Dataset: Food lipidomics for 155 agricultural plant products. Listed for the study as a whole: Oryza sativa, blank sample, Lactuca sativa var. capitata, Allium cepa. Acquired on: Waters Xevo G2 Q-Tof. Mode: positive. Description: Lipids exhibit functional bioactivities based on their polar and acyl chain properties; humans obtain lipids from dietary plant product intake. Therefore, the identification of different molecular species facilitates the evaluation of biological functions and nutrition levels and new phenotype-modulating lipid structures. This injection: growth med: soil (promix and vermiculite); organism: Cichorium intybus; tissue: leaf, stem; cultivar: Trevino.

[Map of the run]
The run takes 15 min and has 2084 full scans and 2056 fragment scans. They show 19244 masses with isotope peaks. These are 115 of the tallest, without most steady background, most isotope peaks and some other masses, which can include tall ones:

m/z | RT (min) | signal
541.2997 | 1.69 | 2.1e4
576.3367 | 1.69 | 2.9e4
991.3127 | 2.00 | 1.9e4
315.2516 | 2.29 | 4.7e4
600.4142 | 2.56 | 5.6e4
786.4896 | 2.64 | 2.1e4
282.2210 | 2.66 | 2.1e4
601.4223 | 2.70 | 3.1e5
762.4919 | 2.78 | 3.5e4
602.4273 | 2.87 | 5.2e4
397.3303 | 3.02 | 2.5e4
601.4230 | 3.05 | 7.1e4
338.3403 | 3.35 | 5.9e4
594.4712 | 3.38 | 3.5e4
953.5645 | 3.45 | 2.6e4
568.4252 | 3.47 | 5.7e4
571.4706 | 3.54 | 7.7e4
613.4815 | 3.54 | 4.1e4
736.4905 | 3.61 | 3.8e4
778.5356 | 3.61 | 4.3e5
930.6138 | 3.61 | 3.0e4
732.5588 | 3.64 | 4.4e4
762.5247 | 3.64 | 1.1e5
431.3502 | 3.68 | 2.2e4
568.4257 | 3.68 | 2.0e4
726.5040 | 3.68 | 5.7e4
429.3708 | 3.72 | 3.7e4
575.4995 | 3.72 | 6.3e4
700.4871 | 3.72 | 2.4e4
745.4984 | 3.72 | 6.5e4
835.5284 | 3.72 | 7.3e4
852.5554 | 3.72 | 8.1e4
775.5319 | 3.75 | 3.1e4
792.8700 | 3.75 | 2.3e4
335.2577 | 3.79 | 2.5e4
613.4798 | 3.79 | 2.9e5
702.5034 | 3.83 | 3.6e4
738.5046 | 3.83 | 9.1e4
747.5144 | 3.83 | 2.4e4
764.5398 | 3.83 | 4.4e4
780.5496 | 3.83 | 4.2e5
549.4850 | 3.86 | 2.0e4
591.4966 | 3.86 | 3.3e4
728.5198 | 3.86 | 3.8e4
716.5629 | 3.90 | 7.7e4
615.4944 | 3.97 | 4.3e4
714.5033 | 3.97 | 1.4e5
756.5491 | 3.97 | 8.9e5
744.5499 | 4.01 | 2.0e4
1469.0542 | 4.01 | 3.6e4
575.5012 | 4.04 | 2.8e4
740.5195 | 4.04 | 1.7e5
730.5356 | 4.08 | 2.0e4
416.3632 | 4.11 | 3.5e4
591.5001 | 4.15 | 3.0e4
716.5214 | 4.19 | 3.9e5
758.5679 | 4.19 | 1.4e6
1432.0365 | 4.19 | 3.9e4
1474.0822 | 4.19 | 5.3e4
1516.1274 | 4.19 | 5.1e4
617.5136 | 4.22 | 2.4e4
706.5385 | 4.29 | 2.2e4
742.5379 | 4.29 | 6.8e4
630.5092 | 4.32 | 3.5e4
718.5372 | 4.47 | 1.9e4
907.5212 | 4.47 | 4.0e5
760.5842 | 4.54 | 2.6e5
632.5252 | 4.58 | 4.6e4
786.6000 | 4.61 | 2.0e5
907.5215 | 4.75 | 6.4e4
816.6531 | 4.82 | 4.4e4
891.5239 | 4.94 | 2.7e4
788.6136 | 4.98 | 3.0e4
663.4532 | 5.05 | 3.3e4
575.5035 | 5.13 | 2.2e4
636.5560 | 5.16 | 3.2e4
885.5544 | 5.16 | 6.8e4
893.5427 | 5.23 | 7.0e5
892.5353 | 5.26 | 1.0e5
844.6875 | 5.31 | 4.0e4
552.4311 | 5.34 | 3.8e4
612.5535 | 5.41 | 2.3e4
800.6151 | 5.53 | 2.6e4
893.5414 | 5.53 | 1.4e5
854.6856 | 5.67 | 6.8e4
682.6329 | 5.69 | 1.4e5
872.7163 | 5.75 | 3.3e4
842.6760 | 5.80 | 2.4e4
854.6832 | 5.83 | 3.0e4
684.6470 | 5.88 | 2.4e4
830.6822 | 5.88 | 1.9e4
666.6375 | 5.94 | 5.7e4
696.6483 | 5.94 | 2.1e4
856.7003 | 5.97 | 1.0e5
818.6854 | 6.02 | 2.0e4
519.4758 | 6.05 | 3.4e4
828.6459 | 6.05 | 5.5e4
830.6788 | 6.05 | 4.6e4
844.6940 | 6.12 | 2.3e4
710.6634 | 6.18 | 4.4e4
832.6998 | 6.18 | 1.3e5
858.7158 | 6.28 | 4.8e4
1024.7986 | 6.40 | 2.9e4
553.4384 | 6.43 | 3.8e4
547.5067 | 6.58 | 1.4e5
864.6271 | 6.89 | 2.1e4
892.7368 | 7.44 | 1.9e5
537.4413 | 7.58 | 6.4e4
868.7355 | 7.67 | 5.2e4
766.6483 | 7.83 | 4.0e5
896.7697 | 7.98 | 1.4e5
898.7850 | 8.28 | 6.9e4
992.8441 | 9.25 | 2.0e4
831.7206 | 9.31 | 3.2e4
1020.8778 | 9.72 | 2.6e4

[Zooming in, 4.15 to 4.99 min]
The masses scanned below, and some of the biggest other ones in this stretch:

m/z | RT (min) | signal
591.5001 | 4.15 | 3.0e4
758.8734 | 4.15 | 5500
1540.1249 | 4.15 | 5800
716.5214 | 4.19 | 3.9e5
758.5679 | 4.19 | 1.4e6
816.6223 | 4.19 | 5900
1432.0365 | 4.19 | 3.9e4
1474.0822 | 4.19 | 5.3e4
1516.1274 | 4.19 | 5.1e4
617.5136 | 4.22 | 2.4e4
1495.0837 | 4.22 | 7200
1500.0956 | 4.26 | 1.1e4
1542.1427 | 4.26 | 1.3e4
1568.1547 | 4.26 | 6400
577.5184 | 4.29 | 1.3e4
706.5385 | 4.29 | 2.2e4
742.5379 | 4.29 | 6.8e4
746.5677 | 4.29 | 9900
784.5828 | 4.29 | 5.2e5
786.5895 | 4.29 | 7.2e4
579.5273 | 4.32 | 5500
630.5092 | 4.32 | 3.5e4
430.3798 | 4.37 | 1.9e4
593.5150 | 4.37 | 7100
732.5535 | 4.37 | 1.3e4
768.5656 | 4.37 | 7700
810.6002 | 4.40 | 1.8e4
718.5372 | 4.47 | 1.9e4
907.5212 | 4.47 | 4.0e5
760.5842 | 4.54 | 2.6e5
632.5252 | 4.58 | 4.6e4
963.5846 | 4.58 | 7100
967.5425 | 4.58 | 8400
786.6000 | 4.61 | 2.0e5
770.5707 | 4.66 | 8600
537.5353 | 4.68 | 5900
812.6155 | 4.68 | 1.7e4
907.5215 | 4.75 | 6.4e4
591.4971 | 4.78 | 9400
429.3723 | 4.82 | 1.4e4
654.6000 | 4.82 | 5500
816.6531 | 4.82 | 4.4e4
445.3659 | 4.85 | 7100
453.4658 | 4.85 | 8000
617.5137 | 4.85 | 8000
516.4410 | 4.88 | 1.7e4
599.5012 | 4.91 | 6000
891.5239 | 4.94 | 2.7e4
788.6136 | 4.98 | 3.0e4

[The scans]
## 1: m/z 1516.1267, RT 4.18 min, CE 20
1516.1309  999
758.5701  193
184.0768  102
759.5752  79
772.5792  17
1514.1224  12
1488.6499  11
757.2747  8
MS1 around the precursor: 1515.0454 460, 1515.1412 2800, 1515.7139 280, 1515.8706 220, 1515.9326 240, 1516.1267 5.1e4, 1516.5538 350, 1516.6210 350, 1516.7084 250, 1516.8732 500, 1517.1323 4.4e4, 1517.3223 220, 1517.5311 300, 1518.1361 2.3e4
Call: The ion is C84H161N2O16P2+. Another ion of the same compound would help confirm this.

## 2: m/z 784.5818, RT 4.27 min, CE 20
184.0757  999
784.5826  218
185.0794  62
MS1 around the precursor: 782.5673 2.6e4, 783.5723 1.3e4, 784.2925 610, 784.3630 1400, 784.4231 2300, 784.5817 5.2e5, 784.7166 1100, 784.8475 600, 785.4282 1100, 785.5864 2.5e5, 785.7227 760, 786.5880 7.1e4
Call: C44H83NO8P+; most likely C44H82NO8P as [M+H]+. No structure assigned. Class: Glycerophospholipids.
Peak assignments: 184.0757: C12H10NO+; 784.5826: C44H83NO8P+ precursor

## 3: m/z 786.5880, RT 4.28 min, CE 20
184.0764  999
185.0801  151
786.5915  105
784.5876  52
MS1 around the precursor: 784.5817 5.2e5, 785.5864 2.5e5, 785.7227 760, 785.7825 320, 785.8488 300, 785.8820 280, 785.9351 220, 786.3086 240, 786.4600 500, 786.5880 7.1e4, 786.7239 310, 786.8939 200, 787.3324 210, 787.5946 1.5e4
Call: Likely the lipid PC 36:3 (C44H82NO8P, [M+H]+). What was isolated is the M+2 isotope of that ion.

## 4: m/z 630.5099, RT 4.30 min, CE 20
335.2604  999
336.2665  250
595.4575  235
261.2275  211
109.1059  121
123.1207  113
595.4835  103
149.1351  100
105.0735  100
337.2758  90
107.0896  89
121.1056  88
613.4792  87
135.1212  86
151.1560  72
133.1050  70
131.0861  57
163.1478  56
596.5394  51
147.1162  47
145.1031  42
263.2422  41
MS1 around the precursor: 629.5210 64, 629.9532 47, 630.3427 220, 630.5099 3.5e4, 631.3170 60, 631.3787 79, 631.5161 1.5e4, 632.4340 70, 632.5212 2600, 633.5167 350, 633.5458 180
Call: The ion is C39H68NO5+. This scan alone may not settle the call.

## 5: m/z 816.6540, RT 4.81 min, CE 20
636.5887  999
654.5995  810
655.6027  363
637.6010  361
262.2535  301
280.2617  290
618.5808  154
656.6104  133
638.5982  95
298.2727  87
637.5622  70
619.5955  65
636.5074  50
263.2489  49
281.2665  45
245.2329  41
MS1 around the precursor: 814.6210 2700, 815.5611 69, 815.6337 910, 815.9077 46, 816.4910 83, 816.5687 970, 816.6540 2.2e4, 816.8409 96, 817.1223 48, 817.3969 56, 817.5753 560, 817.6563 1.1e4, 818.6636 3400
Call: A weak lead: HexCer 40:1;O4, C46H89NO10, [M+H]+.
Peak assignments: 262.2535: C18H32N+; 280.2617: C18H34NO+; 298.2727: C18H36NO2+; 618.5808: C40H76NO3+; 636.5074: C34H70NO9+; 636.5887: C40H78NO4+; 654.5995: C40H80NO5+; 656.6104: C44H80O3+•

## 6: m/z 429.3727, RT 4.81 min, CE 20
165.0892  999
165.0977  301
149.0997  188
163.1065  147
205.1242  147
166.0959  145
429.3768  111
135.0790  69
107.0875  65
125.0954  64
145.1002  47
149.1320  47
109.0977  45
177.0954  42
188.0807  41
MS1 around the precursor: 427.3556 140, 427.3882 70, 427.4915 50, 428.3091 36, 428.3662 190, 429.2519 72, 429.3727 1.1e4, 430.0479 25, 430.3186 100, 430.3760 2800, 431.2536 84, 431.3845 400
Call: The ion is C29H49O2+. Some main peaks are unassigned, so the spectrum may be mixed.

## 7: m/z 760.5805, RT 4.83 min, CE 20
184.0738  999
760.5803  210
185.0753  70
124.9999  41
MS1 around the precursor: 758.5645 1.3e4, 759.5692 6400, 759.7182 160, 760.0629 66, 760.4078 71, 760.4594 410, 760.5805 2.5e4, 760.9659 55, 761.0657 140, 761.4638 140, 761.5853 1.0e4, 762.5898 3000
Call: Lipid: PC 34:1 (C42H82NO8P, [M+H]+).
Peak assignments: 124.9999: C2H6O4P+; 184.0738: C5H15NO4P+; 760.5803: C42H83NO8P+ precursor

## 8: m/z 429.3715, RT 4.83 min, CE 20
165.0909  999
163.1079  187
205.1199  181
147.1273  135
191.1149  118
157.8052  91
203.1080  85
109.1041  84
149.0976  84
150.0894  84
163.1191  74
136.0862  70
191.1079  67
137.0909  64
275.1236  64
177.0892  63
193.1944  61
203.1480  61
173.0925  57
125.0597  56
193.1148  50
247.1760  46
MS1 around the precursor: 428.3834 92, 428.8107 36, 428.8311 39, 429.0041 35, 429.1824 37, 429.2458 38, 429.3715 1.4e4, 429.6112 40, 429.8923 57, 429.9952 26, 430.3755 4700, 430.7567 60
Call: The ion is C29H49O2+.
Peak assignments: 125.0597: C7H9O2+; 165.0909: C10H13O2+; 191.1079: C12H15O2+; 193.1944: C14H25+; 203.1080: C13H15O2+

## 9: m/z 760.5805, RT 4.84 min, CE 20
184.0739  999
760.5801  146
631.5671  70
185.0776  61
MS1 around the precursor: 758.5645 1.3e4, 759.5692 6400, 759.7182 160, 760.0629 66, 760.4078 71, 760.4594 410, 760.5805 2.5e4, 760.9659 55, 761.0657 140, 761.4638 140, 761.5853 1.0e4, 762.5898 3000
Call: phosphatidylcholine; PC 34:1; C42H82NO8P; [M+H]+.
Peak assignments: 184.0739: C5H15NO4P+; 631.5671: C41H75O4+; 760.5801: C42H83NO8P+ precursor

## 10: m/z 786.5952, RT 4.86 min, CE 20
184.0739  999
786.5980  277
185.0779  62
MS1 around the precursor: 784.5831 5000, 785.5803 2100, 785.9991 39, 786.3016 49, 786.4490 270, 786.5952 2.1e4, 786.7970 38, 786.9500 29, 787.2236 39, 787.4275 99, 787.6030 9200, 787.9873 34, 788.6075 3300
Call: The ion is C44H85NO8P+. Class: Glycerophospholipids.
Peak assignments: 184.0739: C5H15NO4P+; 786.5980: C44H85NO8P+ precursor

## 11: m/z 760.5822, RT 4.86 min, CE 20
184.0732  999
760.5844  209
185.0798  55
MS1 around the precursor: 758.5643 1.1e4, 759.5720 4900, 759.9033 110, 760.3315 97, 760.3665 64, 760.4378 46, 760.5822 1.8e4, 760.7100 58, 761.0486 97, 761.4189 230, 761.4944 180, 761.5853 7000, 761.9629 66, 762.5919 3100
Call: Fragments are those of a phosphatidylcholine. Mass fits PC 34:1, C42H82NO8P, as [M+H]+. Sum composition; the individual chains are not resolved.
Peak assignments: 184.0732: C5H15NO4P+; 185.0798: C9H13O4+; 760.5844: C42H83NO8P+ precursor

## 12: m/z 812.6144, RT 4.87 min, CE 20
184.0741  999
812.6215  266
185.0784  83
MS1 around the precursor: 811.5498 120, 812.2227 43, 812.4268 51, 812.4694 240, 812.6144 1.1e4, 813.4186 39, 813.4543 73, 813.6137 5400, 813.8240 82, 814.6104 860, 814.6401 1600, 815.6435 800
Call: Lipid: PC 38:3 (C46H86NO8P, [M+H]+). Sum composition; the individual chains are not resolved.
Peak assignments: 184.0741: C5H15NO4P+; 812.6215: C46H87NO8P+ precursor

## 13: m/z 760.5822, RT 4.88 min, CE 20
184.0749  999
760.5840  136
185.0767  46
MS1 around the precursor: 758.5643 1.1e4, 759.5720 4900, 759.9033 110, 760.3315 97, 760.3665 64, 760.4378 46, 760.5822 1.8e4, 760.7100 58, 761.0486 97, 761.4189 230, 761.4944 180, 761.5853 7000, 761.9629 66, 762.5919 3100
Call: Fragments are those of a phosphatidylcholine. Mass fits PC 34:1, C42H82NO8P, as [M+H]+. Only the total of carbons and double bonds is known.
Peak assignments: 184.0749: C12H10NO+; 760.5840: C42H83NO8P+ precursor

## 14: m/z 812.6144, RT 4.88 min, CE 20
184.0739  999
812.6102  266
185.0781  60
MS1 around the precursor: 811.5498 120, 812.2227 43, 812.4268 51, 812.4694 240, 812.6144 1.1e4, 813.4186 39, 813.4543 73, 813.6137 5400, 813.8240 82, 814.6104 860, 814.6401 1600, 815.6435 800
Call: PC 38:3, C46H86NO8P, [M+H]+; phosphatidylcholine by its class-specific fragments. Sum composition; the individual chains are not resolved.
Peak assignments: 184.0739: C5H15NO4P+; 812.6102: C46H87NO8P+ precursor

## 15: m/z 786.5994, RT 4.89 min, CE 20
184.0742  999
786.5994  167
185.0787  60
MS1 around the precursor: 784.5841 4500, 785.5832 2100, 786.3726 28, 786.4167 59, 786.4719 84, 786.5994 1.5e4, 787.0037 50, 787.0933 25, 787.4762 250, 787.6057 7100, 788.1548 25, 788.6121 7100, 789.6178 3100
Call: Lipid: PC 36:2 (C44H84NO8P, [M+H]+).
Peak assignments: 184.0742: C5H15NO4P+; 786.5994: C44H85NO8P+ precursor

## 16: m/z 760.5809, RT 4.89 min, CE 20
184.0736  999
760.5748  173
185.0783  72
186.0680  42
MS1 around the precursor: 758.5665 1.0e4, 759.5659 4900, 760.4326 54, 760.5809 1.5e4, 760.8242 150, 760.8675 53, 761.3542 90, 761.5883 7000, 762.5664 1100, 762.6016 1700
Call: [M+H]+ of PC 34:1, C42H82NO8P (rule-based lipid annotation). Only the total of carbons and double bonds is known.
Peak assignments: 184.0736: C5H15NO4P+

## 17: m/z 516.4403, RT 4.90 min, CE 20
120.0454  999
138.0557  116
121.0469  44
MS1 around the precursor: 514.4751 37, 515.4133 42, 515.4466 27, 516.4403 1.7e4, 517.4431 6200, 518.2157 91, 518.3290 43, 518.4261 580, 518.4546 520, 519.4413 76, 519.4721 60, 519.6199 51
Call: Likely N-hexacosanoylanthranilic acid, CCCCCCCCCCCCCCCCCCCCCCCCCC(=O)Nc1ccccc1C(=O)O or a close isomer (C33H57NO3, [M+H]+). Class: Benzene and substituted derivatives.
Peak assignments: 120.0454: C7H6NO+; 138.0557: C7H8NO2+

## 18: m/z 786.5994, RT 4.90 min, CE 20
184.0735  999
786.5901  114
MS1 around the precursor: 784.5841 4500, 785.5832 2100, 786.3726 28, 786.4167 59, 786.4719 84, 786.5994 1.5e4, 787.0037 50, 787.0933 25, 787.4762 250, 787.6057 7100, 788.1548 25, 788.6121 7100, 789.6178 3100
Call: PC 36:2, C44H84NO8P, [M+H]+; phosphatidylcholine by its class-specific fragments. Sum composition; the individual chains are not resolved.
Peak assignments: 184.0735: C5H15NO4P+

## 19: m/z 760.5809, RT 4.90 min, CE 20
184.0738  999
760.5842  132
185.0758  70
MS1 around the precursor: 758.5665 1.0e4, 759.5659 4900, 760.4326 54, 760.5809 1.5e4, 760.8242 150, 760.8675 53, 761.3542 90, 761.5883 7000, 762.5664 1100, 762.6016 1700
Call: Fragments are those of a phosphatidylcholine. Mass fits PC 34:1, C42H82NO8P, as [M+H]+.
Peak assignments: 184.0738: C5H15NO4P+; 760.5842: C42H83NO8P+ precursor

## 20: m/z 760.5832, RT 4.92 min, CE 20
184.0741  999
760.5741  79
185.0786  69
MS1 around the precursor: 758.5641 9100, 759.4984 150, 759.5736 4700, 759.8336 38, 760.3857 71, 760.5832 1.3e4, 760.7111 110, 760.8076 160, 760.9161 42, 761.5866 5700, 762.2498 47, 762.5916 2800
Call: [M+H]+ of PC 34:1, C42H82NO8P (rule-based lipid annotation).
Peak assignments: 184.0741: C5H15NO4P+

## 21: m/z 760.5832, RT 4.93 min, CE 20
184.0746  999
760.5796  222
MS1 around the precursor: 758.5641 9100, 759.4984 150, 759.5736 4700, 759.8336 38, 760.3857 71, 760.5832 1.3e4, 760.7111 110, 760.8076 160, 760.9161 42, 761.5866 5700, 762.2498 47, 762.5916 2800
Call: phosphatidylcholine; PC 34:1; C42H82NO8P; [M+H]+. Only the total of carbons and double bonds is known.

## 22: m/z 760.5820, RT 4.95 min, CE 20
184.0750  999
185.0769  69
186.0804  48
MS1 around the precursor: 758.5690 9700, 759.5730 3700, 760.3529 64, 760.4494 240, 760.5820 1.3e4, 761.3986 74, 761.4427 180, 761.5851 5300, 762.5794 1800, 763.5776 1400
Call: phosphatidylcholine; PC 34:1; C42H82NO8P; [M+H]+. Only the total of carbons and double bonds is known.
Peak assignments: 184.0750: C12H10NO+

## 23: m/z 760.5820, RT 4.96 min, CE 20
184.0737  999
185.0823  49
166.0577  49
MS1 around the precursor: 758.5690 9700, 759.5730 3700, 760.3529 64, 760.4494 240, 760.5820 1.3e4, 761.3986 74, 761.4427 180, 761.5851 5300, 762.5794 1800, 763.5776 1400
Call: Level 3: PC 34:1 | C42H82NO8P | [M+H]+.
Peak assignments: 184.0737: C5H15NO4P+

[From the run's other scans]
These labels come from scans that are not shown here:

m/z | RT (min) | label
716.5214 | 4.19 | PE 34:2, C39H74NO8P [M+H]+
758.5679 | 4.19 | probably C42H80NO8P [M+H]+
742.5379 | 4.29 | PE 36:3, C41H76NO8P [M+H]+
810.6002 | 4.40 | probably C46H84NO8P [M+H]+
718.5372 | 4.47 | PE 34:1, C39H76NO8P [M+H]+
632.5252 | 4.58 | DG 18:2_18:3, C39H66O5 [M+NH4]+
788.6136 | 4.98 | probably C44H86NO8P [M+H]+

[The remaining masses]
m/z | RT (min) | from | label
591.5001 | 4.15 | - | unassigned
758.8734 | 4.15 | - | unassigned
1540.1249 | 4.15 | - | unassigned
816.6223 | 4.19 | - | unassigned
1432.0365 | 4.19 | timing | probably [2M+H]+ of the molecule that gives 716.5214 (PE 34:2)
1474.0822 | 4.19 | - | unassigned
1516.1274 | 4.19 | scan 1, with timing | probably [2M+H]+ of the molecule that gives 758.5679 (C42H80NO8P)
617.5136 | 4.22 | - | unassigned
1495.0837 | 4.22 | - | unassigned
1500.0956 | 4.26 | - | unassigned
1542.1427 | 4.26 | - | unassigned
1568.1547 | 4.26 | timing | probably [2M+H]+ of the molecule that gives 784.5828 (C44H82NO8P)
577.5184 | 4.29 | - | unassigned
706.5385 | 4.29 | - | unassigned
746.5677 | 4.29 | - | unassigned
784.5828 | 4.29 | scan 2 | probably C44H82NO8P [M+H]+
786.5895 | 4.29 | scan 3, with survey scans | probably an isotope peak of 784.5828
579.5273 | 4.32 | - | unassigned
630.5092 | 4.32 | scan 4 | probably C39H68NO5+
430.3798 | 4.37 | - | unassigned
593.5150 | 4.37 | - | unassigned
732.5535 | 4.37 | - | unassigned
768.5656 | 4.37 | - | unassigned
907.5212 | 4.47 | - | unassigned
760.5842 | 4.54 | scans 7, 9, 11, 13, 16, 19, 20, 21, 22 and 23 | PC 34:1, C42H82NO8P [M+H]+
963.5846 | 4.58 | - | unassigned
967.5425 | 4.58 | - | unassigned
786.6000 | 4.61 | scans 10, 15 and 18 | PC 36:2, C44H84NO8P [M+H]+
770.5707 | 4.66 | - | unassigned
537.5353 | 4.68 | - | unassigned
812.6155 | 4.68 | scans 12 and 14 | PC 38:3, C46H86NO8P [M+H]+
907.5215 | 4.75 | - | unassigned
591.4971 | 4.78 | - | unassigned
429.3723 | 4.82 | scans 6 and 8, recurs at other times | probably C29H49O2+ (the spectrum may be mixed) (perhaps background, or a peak's tail)
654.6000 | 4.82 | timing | probably an in-source fragment of the molecule that gives 816.6531 (tentatively HexCer 40:1;O4)
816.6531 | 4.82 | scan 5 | tentatively HexCer 40:1;O4, C46H89NO10 [M+H]+
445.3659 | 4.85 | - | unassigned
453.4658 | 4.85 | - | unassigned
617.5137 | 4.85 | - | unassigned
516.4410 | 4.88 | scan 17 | likely N-hexacosanoylanthranilic acid or an isomer, C33H57NO3 [M+H]+
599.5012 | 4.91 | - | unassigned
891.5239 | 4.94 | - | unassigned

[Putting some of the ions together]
- At 4.19 min, 2 masses probably come from one molecule, PE 34:2 (C39H74NO8P): 716.5214 [M+H]+ and 1432.0365 [2M+H]+.
- At 4.19 min, 2 masses probably come from one molecule, C42H80NO8P: 758.5679 [M+H]+ and 1516.1274 [2M+H]+.
- At 4.29 min, 2 masses probably come from one molecule, C44H82NO8P: 784.5828 [M+H]+ and 1568.1547 [2M+H]+.
- At 4.82 min, 2 masses probably come from one molecule, tentatively HexCer 40:1;O4 (C46H89NO10): 816.6531 [M+H]+ and 654.6000 fragment.